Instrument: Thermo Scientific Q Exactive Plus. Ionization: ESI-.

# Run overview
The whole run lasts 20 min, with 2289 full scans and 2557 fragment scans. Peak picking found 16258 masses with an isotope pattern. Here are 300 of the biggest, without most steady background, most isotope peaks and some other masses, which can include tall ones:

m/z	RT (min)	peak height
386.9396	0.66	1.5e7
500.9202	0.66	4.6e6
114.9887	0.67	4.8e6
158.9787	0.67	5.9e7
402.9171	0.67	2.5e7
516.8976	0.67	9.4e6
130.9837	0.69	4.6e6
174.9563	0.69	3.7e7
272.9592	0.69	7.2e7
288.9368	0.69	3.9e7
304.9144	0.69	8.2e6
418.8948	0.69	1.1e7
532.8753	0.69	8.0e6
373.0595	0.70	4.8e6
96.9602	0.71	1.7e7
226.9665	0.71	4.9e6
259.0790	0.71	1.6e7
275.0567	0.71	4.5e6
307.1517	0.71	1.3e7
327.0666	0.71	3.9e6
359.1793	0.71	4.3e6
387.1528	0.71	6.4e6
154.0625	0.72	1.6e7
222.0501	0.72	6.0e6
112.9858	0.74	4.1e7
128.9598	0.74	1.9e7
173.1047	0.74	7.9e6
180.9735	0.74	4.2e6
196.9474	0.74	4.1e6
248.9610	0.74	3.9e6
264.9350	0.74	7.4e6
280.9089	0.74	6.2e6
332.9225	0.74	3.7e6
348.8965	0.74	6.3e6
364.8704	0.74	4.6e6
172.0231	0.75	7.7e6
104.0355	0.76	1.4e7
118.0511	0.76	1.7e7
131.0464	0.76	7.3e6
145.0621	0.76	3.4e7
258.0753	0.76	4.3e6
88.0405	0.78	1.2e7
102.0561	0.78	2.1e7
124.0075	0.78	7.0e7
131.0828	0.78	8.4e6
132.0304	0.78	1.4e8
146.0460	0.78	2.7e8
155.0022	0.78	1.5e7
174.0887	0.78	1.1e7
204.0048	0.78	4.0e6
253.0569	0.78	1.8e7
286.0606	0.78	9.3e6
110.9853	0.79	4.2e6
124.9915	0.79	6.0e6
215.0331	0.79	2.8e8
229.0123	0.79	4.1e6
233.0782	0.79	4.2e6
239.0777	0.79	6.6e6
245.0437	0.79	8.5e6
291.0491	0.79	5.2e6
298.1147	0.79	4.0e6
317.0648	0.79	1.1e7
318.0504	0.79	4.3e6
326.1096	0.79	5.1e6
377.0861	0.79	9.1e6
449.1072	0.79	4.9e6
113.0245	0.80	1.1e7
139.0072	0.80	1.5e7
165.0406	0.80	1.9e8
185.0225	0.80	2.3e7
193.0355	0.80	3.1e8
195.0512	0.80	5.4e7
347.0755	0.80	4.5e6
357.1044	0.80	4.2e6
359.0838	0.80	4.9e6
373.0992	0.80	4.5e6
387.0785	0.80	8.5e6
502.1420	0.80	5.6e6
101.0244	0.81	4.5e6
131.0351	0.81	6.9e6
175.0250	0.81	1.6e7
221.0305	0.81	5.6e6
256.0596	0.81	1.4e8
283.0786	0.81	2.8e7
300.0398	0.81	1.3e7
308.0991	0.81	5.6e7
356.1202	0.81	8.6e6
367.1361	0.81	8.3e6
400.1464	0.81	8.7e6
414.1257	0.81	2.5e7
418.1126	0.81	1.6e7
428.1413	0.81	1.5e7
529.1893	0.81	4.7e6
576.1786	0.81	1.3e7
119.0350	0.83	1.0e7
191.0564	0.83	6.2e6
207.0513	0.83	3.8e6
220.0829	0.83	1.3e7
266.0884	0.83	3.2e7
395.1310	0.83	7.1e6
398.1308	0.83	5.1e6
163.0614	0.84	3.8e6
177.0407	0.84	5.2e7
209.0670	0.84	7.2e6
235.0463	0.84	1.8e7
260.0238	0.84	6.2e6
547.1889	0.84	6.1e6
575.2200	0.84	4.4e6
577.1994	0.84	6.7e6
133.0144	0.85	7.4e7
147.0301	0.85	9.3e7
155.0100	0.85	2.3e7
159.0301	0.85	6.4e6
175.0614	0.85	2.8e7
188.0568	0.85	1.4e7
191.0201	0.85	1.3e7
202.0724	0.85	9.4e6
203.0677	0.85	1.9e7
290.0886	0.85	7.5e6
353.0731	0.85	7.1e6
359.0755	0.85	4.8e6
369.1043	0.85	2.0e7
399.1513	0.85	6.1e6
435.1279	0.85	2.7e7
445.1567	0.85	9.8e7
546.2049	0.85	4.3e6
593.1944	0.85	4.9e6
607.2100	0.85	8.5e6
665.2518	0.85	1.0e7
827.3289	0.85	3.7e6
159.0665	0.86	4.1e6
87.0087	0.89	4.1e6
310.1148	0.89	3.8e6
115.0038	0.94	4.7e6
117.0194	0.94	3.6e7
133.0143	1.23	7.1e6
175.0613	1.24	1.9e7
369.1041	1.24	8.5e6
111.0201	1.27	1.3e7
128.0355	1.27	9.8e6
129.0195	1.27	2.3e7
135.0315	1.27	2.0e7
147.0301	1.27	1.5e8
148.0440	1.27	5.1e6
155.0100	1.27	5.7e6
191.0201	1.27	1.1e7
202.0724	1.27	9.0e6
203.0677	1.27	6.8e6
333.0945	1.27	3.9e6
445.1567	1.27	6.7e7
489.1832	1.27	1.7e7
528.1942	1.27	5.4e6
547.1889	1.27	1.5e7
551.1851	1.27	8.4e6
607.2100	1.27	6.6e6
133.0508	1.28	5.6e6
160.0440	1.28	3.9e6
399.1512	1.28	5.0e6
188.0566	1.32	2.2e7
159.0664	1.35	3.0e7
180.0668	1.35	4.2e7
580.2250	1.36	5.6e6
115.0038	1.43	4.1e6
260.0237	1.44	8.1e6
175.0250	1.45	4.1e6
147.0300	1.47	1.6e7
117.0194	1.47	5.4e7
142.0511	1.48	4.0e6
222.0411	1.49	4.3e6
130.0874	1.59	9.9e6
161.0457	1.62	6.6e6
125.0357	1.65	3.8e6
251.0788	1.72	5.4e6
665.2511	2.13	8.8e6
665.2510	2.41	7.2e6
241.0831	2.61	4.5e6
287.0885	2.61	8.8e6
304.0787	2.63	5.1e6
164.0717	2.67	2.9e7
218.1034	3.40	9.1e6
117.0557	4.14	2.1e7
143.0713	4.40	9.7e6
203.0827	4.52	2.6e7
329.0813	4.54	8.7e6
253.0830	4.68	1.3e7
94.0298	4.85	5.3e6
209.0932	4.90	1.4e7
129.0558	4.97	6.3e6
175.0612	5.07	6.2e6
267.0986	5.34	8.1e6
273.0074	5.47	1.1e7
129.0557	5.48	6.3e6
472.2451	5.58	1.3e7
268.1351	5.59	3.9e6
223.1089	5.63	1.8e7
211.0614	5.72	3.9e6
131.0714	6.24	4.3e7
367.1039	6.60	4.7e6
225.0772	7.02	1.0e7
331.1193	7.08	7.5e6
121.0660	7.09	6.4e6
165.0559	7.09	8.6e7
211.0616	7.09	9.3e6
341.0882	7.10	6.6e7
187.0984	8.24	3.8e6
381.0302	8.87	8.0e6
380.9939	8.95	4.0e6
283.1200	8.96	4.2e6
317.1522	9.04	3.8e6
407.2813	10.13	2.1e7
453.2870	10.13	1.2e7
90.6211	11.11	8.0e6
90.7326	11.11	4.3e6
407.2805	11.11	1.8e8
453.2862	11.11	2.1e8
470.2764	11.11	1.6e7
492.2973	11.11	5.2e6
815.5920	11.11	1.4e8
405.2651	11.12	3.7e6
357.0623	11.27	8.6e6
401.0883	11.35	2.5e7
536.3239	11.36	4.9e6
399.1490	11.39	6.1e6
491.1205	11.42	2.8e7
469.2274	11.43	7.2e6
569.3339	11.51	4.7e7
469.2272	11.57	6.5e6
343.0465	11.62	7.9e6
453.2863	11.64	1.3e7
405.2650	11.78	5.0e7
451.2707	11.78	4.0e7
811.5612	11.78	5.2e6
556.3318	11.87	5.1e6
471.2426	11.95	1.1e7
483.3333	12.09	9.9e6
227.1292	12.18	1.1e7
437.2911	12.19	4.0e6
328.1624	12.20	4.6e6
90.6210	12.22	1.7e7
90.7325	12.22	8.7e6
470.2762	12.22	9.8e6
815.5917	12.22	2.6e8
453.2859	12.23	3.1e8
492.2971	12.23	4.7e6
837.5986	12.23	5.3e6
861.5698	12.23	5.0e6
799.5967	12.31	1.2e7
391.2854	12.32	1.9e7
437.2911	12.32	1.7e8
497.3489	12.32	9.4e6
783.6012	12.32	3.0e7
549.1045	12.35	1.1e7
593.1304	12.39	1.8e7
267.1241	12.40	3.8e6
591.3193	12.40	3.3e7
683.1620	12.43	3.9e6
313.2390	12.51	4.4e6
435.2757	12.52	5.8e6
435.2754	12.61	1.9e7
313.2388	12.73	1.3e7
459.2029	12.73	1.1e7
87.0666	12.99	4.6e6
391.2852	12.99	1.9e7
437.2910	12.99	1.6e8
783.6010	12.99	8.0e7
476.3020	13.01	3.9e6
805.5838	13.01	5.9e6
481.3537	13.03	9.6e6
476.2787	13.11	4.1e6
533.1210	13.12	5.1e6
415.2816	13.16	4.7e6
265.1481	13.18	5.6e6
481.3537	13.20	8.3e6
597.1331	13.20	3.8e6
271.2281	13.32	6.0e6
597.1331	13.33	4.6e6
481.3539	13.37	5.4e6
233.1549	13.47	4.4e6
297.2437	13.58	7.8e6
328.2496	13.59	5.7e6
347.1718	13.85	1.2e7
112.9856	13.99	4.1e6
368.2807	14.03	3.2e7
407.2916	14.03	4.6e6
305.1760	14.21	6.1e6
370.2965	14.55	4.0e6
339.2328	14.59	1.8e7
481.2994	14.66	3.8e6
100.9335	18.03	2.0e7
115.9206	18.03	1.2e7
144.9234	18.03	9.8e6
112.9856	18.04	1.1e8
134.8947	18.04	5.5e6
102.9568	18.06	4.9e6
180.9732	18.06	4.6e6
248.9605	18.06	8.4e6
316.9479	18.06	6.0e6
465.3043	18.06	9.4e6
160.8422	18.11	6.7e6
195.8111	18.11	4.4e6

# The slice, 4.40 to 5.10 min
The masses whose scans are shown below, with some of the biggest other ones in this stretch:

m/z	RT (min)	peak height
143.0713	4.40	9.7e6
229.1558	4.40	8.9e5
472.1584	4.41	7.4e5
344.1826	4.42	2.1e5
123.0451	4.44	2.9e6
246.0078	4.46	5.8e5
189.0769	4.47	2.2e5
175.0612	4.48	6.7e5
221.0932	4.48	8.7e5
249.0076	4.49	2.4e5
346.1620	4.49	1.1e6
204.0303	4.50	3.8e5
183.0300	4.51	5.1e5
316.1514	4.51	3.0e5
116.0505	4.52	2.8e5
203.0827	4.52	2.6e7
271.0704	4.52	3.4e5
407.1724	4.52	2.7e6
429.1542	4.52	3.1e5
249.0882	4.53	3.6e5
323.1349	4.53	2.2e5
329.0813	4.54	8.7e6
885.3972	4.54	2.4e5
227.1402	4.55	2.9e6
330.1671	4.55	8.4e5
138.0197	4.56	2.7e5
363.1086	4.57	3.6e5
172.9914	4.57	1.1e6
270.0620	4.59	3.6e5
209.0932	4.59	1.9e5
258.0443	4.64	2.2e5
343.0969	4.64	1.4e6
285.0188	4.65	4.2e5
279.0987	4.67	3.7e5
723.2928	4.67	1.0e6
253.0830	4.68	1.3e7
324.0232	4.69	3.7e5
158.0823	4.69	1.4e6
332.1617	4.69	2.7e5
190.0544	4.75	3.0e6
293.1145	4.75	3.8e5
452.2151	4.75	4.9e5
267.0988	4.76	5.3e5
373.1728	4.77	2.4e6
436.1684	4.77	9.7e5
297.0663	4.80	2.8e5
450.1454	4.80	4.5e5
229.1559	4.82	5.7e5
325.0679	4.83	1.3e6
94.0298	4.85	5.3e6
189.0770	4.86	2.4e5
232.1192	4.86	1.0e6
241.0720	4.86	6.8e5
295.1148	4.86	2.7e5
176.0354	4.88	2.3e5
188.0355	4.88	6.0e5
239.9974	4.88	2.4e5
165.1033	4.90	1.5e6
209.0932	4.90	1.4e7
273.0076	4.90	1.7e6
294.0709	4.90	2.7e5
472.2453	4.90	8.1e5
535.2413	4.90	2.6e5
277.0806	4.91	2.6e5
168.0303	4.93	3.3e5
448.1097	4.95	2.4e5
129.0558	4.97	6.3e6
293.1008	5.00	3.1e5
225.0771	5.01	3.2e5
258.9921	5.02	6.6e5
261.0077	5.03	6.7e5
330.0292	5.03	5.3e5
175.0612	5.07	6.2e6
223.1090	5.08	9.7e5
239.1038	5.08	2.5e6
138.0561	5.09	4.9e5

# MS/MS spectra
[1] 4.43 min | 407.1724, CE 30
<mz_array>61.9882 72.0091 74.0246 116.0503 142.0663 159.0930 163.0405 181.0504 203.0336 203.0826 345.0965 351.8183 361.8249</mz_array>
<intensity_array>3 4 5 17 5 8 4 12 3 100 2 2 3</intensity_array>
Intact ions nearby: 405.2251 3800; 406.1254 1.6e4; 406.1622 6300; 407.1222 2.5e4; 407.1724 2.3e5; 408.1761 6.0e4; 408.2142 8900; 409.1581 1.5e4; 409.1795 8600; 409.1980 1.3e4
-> Ion formula C22H23N4O4-; adduct and structure open.
Peak formulas, by exact mass: m/z 74.0246 C2H4NO2-; m/z 116.0503 C8H6N-; m/z 142.0663 C10H8N-; m/z 159.0930 C10H11N2-; m/z 181.0504 C9H9O4-; m/z 203.0826 C11H11N2O2-

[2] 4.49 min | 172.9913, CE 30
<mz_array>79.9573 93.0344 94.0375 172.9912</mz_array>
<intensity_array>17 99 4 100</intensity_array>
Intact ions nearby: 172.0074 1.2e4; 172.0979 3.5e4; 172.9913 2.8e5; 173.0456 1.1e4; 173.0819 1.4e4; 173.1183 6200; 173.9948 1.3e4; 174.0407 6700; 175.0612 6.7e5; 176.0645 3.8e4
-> Phenylsulfate, O=S(=O)(O)Oc1ccccc1; C6H6O4S, [M-H]-. No standard was run.
Structure candidates for C6H6O4S [M-H]-, most likely first: Phenylsulfate, O=S(=O)(O)Oc1ccccc1, p=94%; none of these, p=6%
Peak formulas, by exact mass: m/z 93.0344 C6H5O- loss of SO3; m/z 172.9912 precursor

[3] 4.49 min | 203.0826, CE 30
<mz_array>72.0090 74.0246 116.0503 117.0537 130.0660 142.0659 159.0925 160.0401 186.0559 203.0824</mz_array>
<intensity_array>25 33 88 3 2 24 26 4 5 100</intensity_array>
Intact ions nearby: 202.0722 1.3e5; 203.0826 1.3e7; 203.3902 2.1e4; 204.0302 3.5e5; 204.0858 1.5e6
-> [M-H]- of Tryptophan (C11H12N2O2); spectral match. NC(Cc1c[nH]c2ccccc12)C(=O)O.
Peak formulas, by exact mass: m/z 72.0090 C2H2NO2-; m/z 74.0246 C2H4NO2- glycinate; m/z 116.0503 C8H6N- loss of C3H5NO2; m/z 130.0660 C9H8N- loss of C2H3NO2; m/z 142.0659 C10H8N- loss of CH3NO2; m/z 159.0925 C10H11N2- loss of CO2; m/z 186.0559 C11H8NO2- loss of NH3; m/z 203.0824 precursor

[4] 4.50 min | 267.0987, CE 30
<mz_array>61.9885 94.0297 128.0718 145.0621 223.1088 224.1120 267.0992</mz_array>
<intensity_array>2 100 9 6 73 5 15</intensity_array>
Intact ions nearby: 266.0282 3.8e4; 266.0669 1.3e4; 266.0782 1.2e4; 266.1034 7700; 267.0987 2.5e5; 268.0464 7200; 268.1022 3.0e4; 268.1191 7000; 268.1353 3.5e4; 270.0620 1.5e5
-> Ion formula C12H15N2O5-; adduct and structure open. Likely class: Carboxylic acids and derivatives.
Peak formulas, by exact mass: m/z 94.0297 C5H4NO-; m/z 128.0718 C6H10NO2-; m/z 145.0621 C5H9N2O3-; m/z 223.1088 C11H15N2O3- loss of CO2; m/z 267.0992 precursor

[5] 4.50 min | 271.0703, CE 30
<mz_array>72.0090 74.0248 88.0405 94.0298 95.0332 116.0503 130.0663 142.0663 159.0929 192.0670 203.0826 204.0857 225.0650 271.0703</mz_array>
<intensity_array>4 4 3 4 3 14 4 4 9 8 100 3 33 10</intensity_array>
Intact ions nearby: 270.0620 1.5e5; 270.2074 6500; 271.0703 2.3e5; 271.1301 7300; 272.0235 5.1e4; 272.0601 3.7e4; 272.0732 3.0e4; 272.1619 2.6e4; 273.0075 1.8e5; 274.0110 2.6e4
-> Appears at about the same time as scan 3, and the two masses fit one molecule, C11H12N2O2, as [M-H]- there and [M-H+HCOONa]- here. The ion is then C12H12N2NaO4-.
Peak formulas, by exact mass: m/z 72.0090 C2H2NO2-; m/z 74.0248 C2H4NO2-; m/z 94.0298 C5H4NO-; m/z 116.0503 C8H6N-; m/z 130.0663 C9H8N-; m/z 142.0663 C10H8N-; m/z 159.0929 C10H11N2-; m/z 192.0670 C10H10NO3- loss of C2H2NNaO; m/z 203.0826 C11H11N2O2- loss of CHNaO2; m/z 225.0650 C11H10N2NaO2- loss of CH2O2; m/z 271.0703 precursor

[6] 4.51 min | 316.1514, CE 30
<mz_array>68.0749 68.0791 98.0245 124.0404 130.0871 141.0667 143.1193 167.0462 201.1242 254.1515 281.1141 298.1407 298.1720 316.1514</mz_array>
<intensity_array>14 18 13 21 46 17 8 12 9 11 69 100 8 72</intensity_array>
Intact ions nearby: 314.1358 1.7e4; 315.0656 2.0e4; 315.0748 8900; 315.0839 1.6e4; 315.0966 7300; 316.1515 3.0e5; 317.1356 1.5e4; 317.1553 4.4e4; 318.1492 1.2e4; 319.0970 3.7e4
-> Likely formula C13H23N3O6 ([M-H]-, ion C13H22N3O6-). Likely class: Polypeptides.
Structure candidates for C13H23N3O6 [M-H]-, most likely first: Asp-Ala-Ile, CCC(C)C(NC(=O)C(C)NC(=O)C(N)CC(=O)O)C(=O)O, p=8%; Asp-Ala-Leu, CC(C)CC(NC(=O)C(C)NC(=O)C(N)CC(=O)O)C(=O)O, p=4%; none of these, p=88%
Peak formulas, by exact mass: m/z 98.0245 C4H4NO2-; m/z 124.0404 C6H6NO2-; m/z 130.0871 C6H12NO2-; m/z 141.0667 C6H9N2O2-; m/z 143.1193 C7H15N2O-; m/z 167.0462 C7H7N2O3-; m/z 201.1242 C9H17N2O3-; m/z 254.1515 C12H20N3O3- loss of CH2O3; m/z 281.1141 C13H17N2O5- loss of H2O + NH3; m/z 298.1407 C13H20N3O5- loss of H2O; m/z 316.1514 precursor

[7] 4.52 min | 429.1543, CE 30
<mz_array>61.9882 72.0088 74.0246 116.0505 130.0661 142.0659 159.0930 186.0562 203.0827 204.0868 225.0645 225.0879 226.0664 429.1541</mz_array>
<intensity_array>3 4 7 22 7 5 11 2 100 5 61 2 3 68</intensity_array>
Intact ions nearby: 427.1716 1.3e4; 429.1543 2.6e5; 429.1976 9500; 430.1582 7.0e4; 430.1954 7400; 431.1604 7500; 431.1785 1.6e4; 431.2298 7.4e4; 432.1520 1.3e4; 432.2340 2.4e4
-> Comes out with scan 3, and the two masses fit one molecule, C11H12N2O2, as [M-H]- there and [2M+Na-2H]- here. That would make the ion C22H22N4NaO4-.
Peak formulas, by exact mass: m/z 74.0246 C2H4NO2-; m/z 116.0505 C8H6N-; m/z 130.0661 C9H8N-; m/z 142.0659 C10H8N-; m/z 159.0930 C10H11N2-; m/z 203.0827 C11H11N2O2-; m/z 225.0645 C11H10N2NaO2-; m/z 429.1541 precursor

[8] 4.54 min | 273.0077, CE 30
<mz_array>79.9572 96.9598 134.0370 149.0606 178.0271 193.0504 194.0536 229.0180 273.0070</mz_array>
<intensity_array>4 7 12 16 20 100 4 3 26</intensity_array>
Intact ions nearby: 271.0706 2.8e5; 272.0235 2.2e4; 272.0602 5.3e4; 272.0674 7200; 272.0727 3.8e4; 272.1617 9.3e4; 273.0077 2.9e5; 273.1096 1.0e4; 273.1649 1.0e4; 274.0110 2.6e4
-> Likely formula C10H10O7S ([M-H]-, ion C10H9O7S-). Likely class: Cinnamic acids and derivatives.
Structure candidates for C10H10O7S [M-H]-, most likely first: ferulic acid 4-sulfate, COc1cc(C=CC(=O)O)ccc1OS(=O)(=O)O, p=48%; Isoferulic acid 3-sulfate, COc1ccc(C=CC(=O)O)cc1OS(=O)(=O)O, p=9%; none of these, p=43%
Peak formulas, by exact mass: m/z 96.9598 HO4S-; m/z 134.0370 C8H6O2-•; m/z 149.0606 C9H9O2-; m/z 178.0271 C9H6O4-•; m/z 193.0504 C10H9O4- loss of SO3; m/z 273.0070 precursor

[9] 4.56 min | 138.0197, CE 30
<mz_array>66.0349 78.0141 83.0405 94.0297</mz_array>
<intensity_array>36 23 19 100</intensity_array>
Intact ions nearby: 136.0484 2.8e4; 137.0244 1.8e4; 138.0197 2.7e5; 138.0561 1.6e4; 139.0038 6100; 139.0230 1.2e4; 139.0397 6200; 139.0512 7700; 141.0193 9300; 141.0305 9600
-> Likely formula C6H5NO3 ([M-H]-, ion C6H4NO3-).
Structure candidates for C6H5NO3 [M-H]-, most likely first: 3-hydroxypicolinic acid, O=C(O)c1ncccc1O, p=41%; 5-oxo-4H-pyridine-3-carboxylic acid, O=C1C=NC=C(C(=O)O)C1, p=5%; 6-hydroxynicotinate, O=C(O)c1ccc(=O)[nH]c1, p=4%; 5-Hydroxypicolinic acid, O=C(O)c1ccc(O)cn1, p=3%; none of these, p=47%
Peak formulas, by exact mass: m/z 66.0349 C4H4N- loss of C2O3; m/z 94.0297 C5H4NO- loss of CO2

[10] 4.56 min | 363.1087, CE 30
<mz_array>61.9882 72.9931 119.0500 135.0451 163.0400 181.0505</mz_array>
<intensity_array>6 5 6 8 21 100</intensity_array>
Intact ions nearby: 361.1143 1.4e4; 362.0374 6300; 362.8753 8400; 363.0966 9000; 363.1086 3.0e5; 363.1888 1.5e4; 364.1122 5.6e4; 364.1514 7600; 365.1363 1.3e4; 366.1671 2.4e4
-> Ion formula C18H19O8-; adduct and structure open.
Peak formulas, by exact mass: m/z 72.9931 C2HO3-; m/z 119.0500 C8H7O-; m/z 135.0451 C8H7O2-; m/z 163.0400 C9H7O3-; m/z 181.0505 C9H9O4-

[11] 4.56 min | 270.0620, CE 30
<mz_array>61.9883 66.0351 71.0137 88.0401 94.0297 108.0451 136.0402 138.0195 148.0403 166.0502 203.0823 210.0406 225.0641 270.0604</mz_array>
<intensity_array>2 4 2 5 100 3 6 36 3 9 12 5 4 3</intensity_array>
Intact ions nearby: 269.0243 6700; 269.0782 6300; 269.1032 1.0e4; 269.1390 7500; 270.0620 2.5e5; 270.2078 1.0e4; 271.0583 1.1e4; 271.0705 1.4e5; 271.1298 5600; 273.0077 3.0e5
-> Likely formula C11H13NO7 ([M-H]-, ion C11H12NO7-).
Structure candidates for C11H13NO7 [M-H]-, most likely first: O=C(O)c1cccn(C2OC(CO)C(O)C2O)c1=O, p=8%; O=C(O)c1ccc(=O)n(C2OC(CO)C(O)C2O)c1, p=5%; O=C(O)c1cn(C2OC(CO)C(O)C2O)ccc1=O (in silico), p=4%; none of these, p=83%
Peak formulas, by exact mass: m/z 66.0351 C4H4N-; m/z 88.0401 C3H6NO2-; m/z 94.0297 C5H4NO-; m/z 136.0402 C7H6NO2-; m/z 138.0195 C6H4NO3-; m/z 166.0502 C8H8NO3-; m/z 210.0406 C9H8NO5- loss of C2H4O2; m/z 270.0604 precursor

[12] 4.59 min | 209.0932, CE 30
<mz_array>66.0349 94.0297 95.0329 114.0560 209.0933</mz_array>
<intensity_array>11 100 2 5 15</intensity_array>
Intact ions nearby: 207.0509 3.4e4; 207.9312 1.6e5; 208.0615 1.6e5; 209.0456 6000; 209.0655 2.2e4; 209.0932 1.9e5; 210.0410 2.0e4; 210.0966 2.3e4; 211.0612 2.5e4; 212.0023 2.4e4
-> Likely formula C10H14N2O3 ([M-H]-, ion C10H13N2O3-).
Structure candidates for C10H14N2O3 [M-H]-, most likely first: NC(CCCn1cccc1C=O)C(=O)O (in silico), p=15%; none of these, p=85%
Peak formulas, by exact mass: m/z 66.0349 C4H4N-; m/z 94.0297 C5H4NO-; m/z 114.0560 C5H8NO2- loss of C5H5NO; m/z 209.0933 precursor

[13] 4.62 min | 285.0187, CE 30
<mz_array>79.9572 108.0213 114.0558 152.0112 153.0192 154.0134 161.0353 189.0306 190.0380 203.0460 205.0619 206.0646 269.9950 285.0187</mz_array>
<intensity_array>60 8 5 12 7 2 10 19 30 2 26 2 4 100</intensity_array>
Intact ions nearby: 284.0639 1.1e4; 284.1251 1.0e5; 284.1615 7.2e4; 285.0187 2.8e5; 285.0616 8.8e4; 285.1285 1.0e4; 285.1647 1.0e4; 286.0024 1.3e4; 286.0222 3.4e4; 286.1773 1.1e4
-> Formula candidates: C10H9N2O6S- 0.86. If right, neutral C10H10N2O6S, [M-H]-. Under C10H9N2O6S-: assigned ions: 205.0619 C10H9N2O3-, 203.0460 C10H7N2O3-, 189.0306 C9H5N2O3-, 161.0353 C8H5N2O2-, 153.0192 C7H5O4-. Losses from the precursor: SO3 to 205.0619.

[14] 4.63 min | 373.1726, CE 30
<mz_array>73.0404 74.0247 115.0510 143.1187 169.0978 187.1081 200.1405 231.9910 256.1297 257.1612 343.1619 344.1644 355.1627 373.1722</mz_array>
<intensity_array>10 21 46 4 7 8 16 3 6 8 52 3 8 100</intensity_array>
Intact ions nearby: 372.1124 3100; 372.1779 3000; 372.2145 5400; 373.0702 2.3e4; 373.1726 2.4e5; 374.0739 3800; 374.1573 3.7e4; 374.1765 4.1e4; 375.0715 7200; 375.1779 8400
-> Likely formula C15H26N4O7 ([M-H]-, ion C15H25N4O7-). Likely class: Polypeptides.
Peak formulas, by exact mass: m/z 73.0404 C2H5N2O-; m/z 74.0247 C2H4NO2-; m/z 115.0510 C4H7N2O2-; m/z 143.1187 C7H15N2O-; m/z 169.0978 C8H13N2O2-; m/z 187.1081 C8H15N2O3-; m/z 200.1405 C9H18N3O2-; m/z 256.1297 C11H18N3O4-; m/z 257.1612 C11H21N4O3-; m/z 343.1619 C14H23N4O6- loss of CH2O; m/z 355.1627 C15H23N4O6- loss of H2O; m/z 373.1722 precursor

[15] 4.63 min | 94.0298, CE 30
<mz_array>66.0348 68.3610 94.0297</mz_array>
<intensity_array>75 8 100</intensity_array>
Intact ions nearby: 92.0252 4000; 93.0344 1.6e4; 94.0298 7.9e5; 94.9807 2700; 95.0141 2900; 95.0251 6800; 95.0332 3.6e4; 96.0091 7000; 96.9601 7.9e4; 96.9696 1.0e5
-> Ion formula C5H4NO-; adduct and structure open. May be an in-source fragment.
Peak formulas, by exact mass: m/z 66.0348 C4H4N- loss of CO; m/z 94.0297 precursor

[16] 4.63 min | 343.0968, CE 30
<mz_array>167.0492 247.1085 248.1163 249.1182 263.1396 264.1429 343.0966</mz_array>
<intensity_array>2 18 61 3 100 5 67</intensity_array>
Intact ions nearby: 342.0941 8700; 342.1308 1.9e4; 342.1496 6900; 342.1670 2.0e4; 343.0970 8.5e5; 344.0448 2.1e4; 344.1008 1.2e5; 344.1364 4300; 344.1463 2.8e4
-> Likely formula C14H20N2O6S ([M-H]-, ion C14H19N2O6S-).
Structure candidates for C14H20N2O6S [M-H]-, most likely first: COc1cc(C=CC(O)=NCCCCN)ccc1OS(=O)(=O)O, p=24%; none of these, p=76%
Peak formulas, by exact mass: m/z 247.1085 C13H15N2O3- loss of CH4O3S; m/z 248.1163 C13H16N2O3-•; m/z 263.1396 C14H19N2O3- loss of SO3; m/z 343.0966 precursor

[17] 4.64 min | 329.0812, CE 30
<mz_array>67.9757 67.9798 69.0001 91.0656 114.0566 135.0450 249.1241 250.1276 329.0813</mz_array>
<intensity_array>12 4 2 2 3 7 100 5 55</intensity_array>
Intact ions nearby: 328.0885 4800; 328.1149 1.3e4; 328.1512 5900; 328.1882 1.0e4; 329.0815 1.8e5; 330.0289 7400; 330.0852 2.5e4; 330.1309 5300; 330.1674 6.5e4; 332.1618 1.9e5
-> Likely formula C13H18N2O6S ([M-H]-, ion C13H17N2O6S-).
Structure candidates for C13H18N2O6S [M-H]-, most likely first: NCCCCN=C(O)C=Cc1ccc(O)c(OS(=O)(=O)O)c1, p=13%; none of these, p=87%
Peak formulas, by exact mass: m/z 135.0450 C8H7O2-; m/z 249.1241 C13H17N2O3- loss of SO3; m/z 329.0813 precursor

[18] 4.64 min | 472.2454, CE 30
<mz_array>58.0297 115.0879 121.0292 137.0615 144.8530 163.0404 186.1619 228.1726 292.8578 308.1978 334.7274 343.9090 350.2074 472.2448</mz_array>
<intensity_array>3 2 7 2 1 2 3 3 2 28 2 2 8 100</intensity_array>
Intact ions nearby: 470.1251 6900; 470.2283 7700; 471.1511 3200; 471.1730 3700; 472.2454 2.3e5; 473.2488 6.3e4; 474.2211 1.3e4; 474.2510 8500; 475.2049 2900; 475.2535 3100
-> Ion formula C25H34N3O6-; adduct and structure open. Likely class: Phenols.
Peak formulas, by exact mass: m/z 58.0297 C2H4NO-; m/z 115.0879 C5H11N2O-; m/z 121.0292 C7H5O2-; m/z 137.0615 C8H9O2-; m/z 163.0404 C9H7O3-; m/z 186.1619 C9H20N3O-; m/z 228.1726 C11H22N3O2-; m/z 308.1978 C16H26N3O3-; m/z 350.2074 C18H28N3O4-; m/z 472.2448 precursor

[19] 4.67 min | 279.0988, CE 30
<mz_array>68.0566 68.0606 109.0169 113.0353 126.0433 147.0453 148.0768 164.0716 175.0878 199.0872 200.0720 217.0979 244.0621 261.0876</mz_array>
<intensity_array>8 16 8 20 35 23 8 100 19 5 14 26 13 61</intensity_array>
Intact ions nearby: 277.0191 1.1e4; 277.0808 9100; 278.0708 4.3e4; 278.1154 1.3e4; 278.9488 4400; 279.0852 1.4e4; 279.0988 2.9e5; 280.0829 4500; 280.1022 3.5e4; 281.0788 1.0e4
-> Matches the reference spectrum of Asp-Phe. Formula C13H16N2O5, ion [M-H]-, structure NC(CC(=O)O)C(=O)NC(Cc1ccccc1)C(=O)O.
Peak formulas, by exact mass: m/z 113.0353 C4H5N2O2-; m/z 126.0433 C5H6N2O2-•; m/z 147.0453 C9H7O2-; m/z 148.0768 C9H10NO-; m/z 164.0716 C9H10NO2-; m/z 175.0878 C10H11N2O-; m/z 199.0872 C12H11N2O- loss of CH4O4; m/z 200.0720 C12H10NO2- loss of CH5NO3; m/z 217.0979 C12H13N2O2- loss of CH2O3; m/z 244.0621 C13H10NO4- loss of H2O + NH3; m/z 261.0876 C13H13N2O4- loss of H2O

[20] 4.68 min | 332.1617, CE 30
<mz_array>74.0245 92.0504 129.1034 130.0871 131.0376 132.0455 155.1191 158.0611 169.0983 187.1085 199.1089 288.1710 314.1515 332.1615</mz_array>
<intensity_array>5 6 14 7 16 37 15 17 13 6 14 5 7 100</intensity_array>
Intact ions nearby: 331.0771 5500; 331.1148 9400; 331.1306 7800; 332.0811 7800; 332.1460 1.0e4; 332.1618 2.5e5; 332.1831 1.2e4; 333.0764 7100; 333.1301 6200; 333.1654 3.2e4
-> Likely formula C17H23N3O4 ([M-H]-, ion C17H22N3O4-).
Peak formulas, by exact mass: m/z 74.0245 C2H4NO2-; m/z 92.0504 C6H6N-; m/z 129.1034 C6H13N2O-; m/z 130.0871 C6H12NO2-; m/z 131.0376 C8H5NO-•; m/z 132.0455 C8H6NO-; m/z 155.1191 C8H15N2O-; m/z 158.0611 C10H8NO-; m/z 169.0983 C8H13N2O2-; m/z 187.1085 C8H15N2O3-; m/z 199.1089 C9H15N2O3-; m/z 288.1710 C16H22N3O2- loss of CO2; m/z 314.1515 C17H20N3O3- loss of H2O; m/z 332.1615 precursor

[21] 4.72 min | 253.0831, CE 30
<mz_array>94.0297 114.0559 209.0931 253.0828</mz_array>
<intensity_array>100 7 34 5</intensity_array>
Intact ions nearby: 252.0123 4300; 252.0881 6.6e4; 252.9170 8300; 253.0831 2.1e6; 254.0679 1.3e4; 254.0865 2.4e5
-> Likely formula C11H14N2O5 ([M-H]-, ion C11H13N2O5-).
Peak formulas, by exact mass: m/z 94.0297 C5H4NO-; m/z 114.0559 C5H8NO2-; m/z 209.0931 C10H13N2O3- loss of CO2; m/z 253.0828 precursor

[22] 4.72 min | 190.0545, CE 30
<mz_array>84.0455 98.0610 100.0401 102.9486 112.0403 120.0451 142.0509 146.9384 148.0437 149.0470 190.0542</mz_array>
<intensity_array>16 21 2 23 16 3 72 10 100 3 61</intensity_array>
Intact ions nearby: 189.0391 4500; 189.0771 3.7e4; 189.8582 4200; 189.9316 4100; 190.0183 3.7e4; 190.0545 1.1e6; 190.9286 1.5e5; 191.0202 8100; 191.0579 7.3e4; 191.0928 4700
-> [M-H]- of N-acetyl-dl-methionine (C7H13NO3S); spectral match. O=C(C)NC(CCSC)C(=O)O.
Peak formulas, by exact mass: m/z 84.0455 C4H6NO-; m/z 98.0610 C5H8NO- loss of C2H4O2S; m/z 100.0401 C4H6NO2- loss of C3H6OS; m/z 112.0403 C5H6NO2- loss of C2H6OS; m/z 142.0509 C6H8NO3- loss of CH4S; m/z 148.0437 C5H10NO2S- loss of C2H2O; m/z 190.0542 precursor

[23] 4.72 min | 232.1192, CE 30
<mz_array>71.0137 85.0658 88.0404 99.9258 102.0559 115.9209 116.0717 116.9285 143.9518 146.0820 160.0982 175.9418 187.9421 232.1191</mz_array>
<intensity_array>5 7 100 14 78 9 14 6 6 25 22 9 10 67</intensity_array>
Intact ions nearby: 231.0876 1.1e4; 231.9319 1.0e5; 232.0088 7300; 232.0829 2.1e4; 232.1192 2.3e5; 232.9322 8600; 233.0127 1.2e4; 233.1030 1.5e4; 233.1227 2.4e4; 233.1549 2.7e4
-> Likely formula C10H19NO5 ([M-H]-, ion C10H18NO5-).
Structure candidates for C10H19NO5 [M-H]-, most likely first: CC(O)C(C)(C)C(O)C(=O)NCCC(=O)O, p=45%; CC(C)(CCO)C(O)C(=O)NCCC(=O)O, p=4%; COCC(C)(C)C(O)C(=O)NCCC(=O)O, p=3%; none of these, p=48%
Peak formulas, by exact mass: m/z 71.0137 C3H3O2-; m/z 85.0658 C5H9O-; m/z 88.0404 C3H6NO2-; m/z 102.0559 C4H8NO2-; m/z 116.0717 C5H10NO2-; m/z 146.0820 C6H12NO3- loss of C4H6O2; m/z 160.0982 C7H14NO3- loss of C3H4O2; m/z 232.1191 precursor

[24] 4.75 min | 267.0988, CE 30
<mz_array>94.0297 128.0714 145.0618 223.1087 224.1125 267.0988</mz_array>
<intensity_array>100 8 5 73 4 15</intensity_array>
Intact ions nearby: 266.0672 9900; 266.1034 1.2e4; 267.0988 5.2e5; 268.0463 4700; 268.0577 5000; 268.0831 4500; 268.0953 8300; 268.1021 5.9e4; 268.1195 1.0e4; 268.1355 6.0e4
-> Likely formula C12H16N2O5 ([M-H]-, ion C12H15N2O5-). Likely class: Carboxylic acids and derivatives.
Structure candidates for C12H16N2O5 [M-H]-, most likely first: NC(CCCCn1cc(C(=O)O)ccc1=O)C(=O)O, p=18%; NC(CCCCn1c(C=O)ccc1C(=O)O)C(=O)O (in silico), p=15%; none of these, p=67%
Peak formulas, by exact mass: m/z 94.0297 C5H4NO-; m/z 128.0714 C6H10NO2-; m/z 145.0618 C5H9N2O3-; m/z 223.1087 C11H15N2O3- loss of CO2; m/z 267.0988 precursor

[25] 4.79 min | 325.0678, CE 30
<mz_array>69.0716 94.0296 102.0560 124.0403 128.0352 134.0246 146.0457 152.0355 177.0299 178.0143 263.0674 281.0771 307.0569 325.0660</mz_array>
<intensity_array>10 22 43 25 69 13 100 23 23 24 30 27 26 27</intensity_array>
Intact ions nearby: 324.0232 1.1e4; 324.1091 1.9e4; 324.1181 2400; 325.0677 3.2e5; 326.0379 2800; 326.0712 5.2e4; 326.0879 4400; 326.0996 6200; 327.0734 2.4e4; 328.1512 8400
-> Likely formula C13H14N2O8 ([M-H]-, ion C13H13N2O8-).
Peak formulas, by exact mass: m/z 69.0716 C5H9-; m/z 94.0296 C5H4NO-; m/z 102.0560 C4H8NO2-; m/z 124.0403 C6H6NO2-; m/z 128.0352 C5H6NO3-; m/z 134.0246 C7H4NO2-; m/z 146.0457 C5H8NO4-; m/z 152.0355 C7H6NO3-; m/z 177.0299 C8H5N2O3-; m/z 263.0674 C12H11N2O5- loss of CH2O3; m/z 281.0771 C12H13N2O6- loss of CO2; m/z 307.0569 C13H11N2O7- loss of H2O; m/z 325.0660 precursor

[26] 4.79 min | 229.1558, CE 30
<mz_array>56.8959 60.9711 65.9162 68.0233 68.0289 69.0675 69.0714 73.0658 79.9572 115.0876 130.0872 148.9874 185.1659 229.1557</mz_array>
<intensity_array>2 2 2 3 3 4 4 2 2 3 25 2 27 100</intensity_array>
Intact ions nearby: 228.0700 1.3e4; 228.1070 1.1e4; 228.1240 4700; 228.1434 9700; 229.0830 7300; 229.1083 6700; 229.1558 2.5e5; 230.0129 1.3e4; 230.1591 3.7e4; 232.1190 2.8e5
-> Likely formula C11H22N2O3 ([M-H]-, ion C11H21N2O3-).
Structure candidates for C11H22N2O3 [M-H]-, most likely first: Valylleucine, CC(C)CC(NC(=O)C(N)C(C)C)C(=O)O, p=19%; ValylIsoleucine, CCC(C)C(NC(=O)C(N)C(C)C)C(=O)O, p=10%; none of these, p=71%
Peak formulas, by exact mass: m/z 69.0714 C5H9-; m/z 73.0658 C4H9O-; m/z 115.0876 C5H11N2O-; m/z 130.0872 C6H12NO2- loss of C5H9NO; m/z 185.1659 C10H21N2O- loss of CO2; m/z 229.1557 precursor

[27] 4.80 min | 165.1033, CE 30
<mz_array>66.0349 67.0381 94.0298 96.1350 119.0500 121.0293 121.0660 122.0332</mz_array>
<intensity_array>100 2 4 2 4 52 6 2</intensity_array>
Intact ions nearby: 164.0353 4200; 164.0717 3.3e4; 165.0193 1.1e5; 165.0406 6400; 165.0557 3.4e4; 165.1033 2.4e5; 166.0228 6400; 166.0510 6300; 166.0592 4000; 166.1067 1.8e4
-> Likely formula C9H14N2O ([M-H]-, ion C9H13N2O-).
Peak formulas, by exact mass: m/z 66.0349 C4H4N- loss of C5H9NO; m/z 94.0298 C5H4NO- loss of C4H9N; m/z 121.0660 C8H9O- loss of CH4N2

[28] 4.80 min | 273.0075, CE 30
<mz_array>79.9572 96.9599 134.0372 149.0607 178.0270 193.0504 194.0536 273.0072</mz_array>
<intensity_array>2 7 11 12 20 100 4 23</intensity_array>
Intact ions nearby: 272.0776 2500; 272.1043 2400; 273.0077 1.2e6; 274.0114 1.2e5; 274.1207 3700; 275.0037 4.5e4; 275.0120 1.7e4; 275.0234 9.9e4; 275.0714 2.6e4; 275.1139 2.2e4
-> Likely formula C10H10O7S ([M-H]-, ion C10H9O7S-). Likely class: Cinnamic acids and derivatives.
Structure candidates for C10H10O7S [M-H]-, most likely first: ferulic acid 4-sulfate, COc1cc(C=CC(=O)O)ccc1OS(=O)(=O)O, p=48%; Isoferulic acid 3-sulfate, COc1ccc(C=CC(=O)O)cc1OS(=O)(=O)O, p=9%; none of these, p=43%
Peak formulas, by exact mass: m/z 96.9599 HO4S-; m/z 134.0372 C8H6O2-•; m/z 149.0607 C9H9O2-; m/z 178.0270 C9H6O4-•; m/z 193.0504 C10H9O4- loss of SO3; m/z 273.0072 precursor

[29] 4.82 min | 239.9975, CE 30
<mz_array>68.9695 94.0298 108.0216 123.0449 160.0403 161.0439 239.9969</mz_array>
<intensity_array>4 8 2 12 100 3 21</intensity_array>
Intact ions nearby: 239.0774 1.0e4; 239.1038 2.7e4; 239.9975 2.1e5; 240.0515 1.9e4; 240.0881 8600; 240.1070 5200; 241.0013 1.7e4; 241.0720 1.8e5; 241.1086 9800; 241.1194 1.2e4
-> Likely formula C9H7NO5S ([M-H]-, ion C9H6NO5S-).
Peak formulas, by exact mass: m/z 94.0298 C5H4NO-; m/z 160.0403 C9H6NO2- loss of SO3; m/z 239.9969 precursor

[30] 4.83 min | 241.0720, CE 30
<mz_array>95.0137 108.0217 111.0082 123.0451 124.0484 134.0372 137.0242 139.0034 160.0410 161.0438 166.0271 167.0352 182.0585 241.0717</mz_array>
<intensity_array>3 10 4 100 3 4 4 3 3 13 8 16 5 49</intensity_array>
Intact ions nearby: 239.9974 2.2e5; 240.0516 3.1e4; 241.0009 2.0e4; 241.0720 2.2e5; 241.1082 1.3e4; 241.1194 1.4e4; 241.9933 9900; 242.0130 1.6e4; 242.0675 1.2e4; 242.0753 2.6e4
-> Ion formula C11H13O6-; adduct and structure open. Likely class: Benzene and substituted derivatives.
Peak formulas, by exact mass: m/z 108.0217 C6H4O2-•; m/z 111.0082 C5H3O3-; m/z 123.0451 C7H7O2-; m/z 167.0352 C8H7O4- loss of C3H6O2; m/z 241.0717 precursor

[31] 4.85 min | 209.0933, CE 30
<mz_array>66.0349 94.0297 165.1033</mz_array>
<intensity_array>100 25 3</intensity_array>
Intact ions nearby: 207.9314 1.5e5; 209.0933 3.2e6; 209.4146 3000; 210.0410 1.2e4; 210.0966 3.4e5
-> Ion formula C10H13N2O3-; adduct and structure open.
Peak formulas, by exact mass: m/z 66.0349 C4H4N-; m/z 94.0297 C5H4NO-

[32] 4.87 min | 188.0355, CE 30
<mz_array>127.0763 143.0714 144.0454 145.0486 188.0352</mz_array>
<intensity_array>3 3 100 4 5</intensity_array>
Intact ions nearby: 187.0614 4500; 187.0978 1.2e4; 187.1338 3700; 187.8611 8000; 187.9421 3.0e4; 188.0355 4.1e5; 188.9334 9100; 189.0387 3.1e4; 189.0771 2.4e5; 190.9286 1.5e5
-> Likely formula C10H7NO3 ([M-H]-, ion C10H6NO3-).
Structure candidates for C10H7NO3 [M-H]-, most likely first: Kynurenic acid, O=C(O)c1cc(=O)c2ccccc2[nH]1, p=36%; 4-oxo-1H-quinoline-3-carboxylic acid, O=C(O)c1cnc2ccccc2c1O, p=4%; none of these, p=60%
Peak formulas, by exact mass: m/z 144.0454 C9H6NO- loss of CO2; m/z 188.0352 precursor

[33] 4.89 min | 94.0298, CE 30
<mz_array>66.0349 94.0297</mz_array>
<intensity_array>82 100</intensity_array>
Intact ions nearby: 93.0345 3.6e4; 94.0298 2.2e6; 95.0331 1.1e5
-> Likely formula C5H5NO ([M-H]-, ion C5H4NO-).
Structure candidates for C5H5NO [M-H]-, most likely first: 1H-Pyrrole-2-carbaldehyde, O=Cc1ccc[nH]1, p=10%; none of these, p=90%
Peak formulas, by exact mass: m/z 66.0349 C4H4N- loss of CO; m/z 94.0297 precursor

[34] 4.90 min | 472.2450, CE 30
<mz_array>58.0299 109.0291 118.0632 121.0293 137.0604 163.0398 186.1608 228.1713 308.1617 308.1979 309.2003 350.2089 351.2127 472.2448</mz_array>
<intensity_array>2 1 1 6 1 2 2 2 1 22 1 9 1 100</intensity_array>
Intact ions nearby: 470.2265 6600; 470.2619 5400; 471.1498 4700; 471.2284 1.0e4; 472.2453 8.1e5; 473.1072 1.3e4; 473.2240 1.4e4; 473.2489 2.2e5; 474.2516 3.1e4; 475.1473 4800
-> Ion formula C25H34N3O6-; adduct and structure open.
Peak formulas, by exact mass: m/z 58.0299 C2H4NO-; m/z 109.0291 C6H5O2-; m/z 121.0293 C7H5O2-; m/z 137.0604 C8H9O2-; m/z 163.0398 C9H7O3-; m/z 186.1608 C9H20N3O-; m/z 228.1713 C11H22N3O2-; m/z 308.1979 C16H26N3O3-; m/z 350.2089 C18H28N3O4-; m/z 472.2448 precursor

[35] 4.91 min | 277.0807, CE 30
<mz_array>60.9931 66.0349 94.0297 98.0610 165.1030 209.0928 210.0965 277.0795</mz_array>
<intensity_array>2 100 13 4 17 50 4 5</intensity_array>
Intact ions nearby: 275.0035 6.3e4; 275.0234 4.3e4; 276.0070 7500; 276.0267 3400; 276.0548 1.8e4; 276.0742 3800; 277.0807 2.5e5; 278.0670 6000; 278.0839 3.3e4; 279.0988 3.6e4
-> Likely formula C10H14N2O3 ([M-H+HCOONa]-, ion C11H14N2NaO5-). This ion alone may not settle the call.
Peak formulas, by exact mass: m/z 66.0349 C4H4N-; m/z 94.0297 C5H4NO-; m/z 165.1030 C9H13N2O-; m/z 209.0928 C10H13N2O3- loss of CHNaO2; m/z 277.0795 precursor

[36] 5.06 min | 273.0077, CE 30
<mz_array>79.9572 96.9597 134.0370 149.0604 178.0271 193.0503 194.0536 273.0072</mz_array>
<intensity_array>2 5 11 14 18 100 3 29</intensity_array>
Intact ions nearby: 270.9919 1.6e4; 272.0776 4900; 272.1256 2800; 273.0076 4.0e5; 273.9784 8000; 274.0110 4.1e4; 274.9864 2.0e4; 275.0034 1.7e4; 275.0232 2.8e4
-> Likely formula C10H10O7S ([M-H]-, ion C10H9O7S-).
Structure candidates for C10H10O7S [M-H]-, most likely first: ferulic acid 4-sulfate, COc1cc(C=CC(=O)O)ccc1OS(=O)(=O)O, p=48%; Isoferulic acid 3-sulfate, COc1ccc(C=CC(=O)O)cc1OS(=O)(=O)O, p=9%; none of these, p=43%
Peak formulas, by exact mass: m/z 96.9597 HO4S-; m/z 134.0370 C8H6O2-•; m/z 149.0604 C9H9O2-; m/z 178.0271 C9H6O4-•; m/z 193.0503 C10H9O4- loss of SO3; m/z 273.0072 precursor

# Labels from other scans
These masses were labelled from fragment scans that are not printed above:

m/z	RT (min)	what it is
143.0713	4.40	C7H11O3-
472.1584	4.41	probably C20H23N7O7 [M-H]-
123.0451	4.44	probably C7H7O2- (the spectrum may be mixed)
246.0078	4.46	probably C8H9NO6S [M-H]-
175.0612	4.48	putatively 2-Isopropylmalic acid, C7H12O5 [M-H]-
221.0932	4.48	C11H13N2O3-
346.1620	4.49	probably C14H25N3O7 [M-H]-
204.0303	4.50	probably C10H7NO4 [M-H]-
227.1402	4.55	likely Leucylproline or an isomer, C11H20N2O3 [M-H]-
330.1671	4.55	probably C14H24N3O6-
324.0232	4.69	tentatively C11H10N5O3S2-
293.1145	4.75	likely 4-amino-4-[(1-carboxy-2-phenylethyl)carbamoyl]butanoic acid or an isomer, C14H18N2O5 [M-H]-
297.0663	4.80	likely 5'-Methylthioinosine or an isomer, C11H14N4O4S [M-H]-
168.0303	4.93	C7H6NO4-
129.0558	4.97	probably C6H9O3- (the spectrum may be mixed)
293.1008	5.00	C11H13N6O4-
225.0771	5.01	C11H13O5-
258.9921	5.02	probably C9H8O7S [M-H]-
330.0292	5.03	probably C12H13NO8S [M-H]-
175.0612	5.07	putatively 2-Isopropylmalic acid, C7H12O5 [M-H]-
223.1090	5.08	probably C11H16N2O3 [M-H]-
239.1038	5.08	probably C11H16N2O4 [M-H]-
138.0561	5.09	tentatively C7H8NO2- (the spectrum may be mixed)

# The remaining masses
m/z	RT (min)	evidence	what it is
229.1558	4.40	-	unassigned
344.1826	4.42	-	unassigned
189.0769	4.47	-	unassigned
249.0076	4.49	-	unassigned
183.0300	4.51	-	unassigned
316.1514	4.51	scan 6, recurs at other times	probably C13H23N3O6 [M-H]- (perhaps background, or a peak's tail)
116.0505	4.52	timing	probably an in-source fragment of the molecule that gives 203.0827 (putatively Tryptophan)
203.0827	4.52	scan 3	putatively Tryptophan, C11H12N2O2 [M-H]-
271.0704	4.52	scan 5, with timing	probably [M-H+HCOONa]- of the molecule that gives 203.0827 (putatively Tryptophan)
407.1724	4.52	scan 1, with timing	probably [2M-H]- of the molecule that gives 203.0827 (putatively Tryptophan)
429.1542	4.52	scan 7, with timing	probably [2M+Na-2H]- of the molecule that gives 203.0827 (putatively Tryptophan)
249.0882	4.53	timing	probably [M+HCOO]- of the molecule that gives 203.0827 (putatively Tryptophan)
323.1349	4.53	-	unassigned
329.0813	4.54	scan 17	probably C13H18N2O6S [M-H]-
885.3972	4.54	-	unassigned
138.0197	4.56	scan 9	probably C6H5NO3 [M-H]-
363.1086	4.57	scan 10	C18H19O8-
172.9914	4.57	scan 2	Phenylsulfate, C6H6O4S [M-H]-
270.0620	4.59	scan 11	probably C11H13NO7 [M-H]-
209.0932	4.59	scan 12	probably C10H14N2O3 [M-H]-
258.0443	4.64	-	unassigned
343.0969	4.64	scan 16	probably C14H20N2O6S [M-H]-
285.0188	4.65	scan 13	unassigned
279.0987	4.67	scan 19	putatively Asp-Phe, C13H16N2O5 [M-H]-
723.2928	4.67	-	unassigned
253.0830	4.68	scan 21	probably C11H14N2O5 [M-H]-
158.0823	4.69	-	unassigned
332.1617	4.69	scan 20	probably C17H23N3O4 [M-H]-
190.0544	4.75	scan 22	putatively N-acetyl-dl-methionine, C7H13NO3S [M-H]-
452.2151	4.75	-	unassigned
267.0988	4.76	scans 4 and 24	probably C12H16N2O5 [M-H]-
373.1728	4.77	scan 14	probably C15H26N4O7 [M-H]-
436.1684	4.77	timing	probably [M+NO3]- of the molecule that gives 373.1728 (C15H26N4O7)
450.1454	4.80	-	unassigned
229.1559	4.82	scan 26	probably C11H22N2O3 [M-H]-
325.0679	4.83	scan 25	probably C13H14N2O8 [M-H]-
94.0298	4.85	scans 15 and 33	probably C5H5NO [M-H]-
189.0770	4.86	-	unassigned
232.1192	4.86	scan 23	probably C10H19NO5 [M-H]-
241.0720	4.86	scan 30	C11H13O6-
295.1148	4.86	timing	probably [M+NO3]- of the molecule that gives 232.1192 (C10H19NO5)
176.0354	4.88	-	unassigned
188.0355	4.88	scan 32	probably C10H7NO3 [M-H]-
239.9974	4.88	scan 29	probably C9H7NO5S [M-H]-
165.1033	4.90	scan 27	probably C9H14N2O [M-H]-
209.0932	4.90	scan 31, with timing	probably [M-H]- of the molecule that gives 277.0806 (C10H14N2O3)
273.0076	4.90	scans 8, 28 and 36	probably C10H10O7S [M-H]-
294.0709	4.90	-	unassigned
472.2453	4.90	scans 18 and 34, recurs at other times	C25H34N3O6- (perhaps background, or a peak's tail)
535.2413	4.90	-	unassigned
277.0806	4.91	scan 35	probably C10H14N2O3 [M-H+HCOONa]-
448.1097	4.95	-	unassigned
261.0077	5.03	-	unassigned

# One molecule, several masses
- At 4.52 min, 6 masses probably come from one molecule, putatively Tryptophan (C11H12N2O2): 203.0827 [M-H]-, 249.0882 [M+HCOO]-, 271.0704 [M-H+HCOONa]-, 407.1724 [2M-H]-, 429.1542 [2M+Na-2H]- and 116.0505 fragment.
- At 4.77 min, 2 masses probably come from one molecule, C15H26N4O7: 373.1728 [M-H]- and 436.1684 [M+NO3]-.
- At 4.86 min, 2 masses probably come from one molecule, C10H19NO5: 232.1192 [M-H]- and 295.1148 [M+NO3]-.
- At 4.91 min, 2 masses probably come from one molecule, C10H14N2O3: 277.0806 [M-H+HCOONa]- and 209.0932 [M-H]-.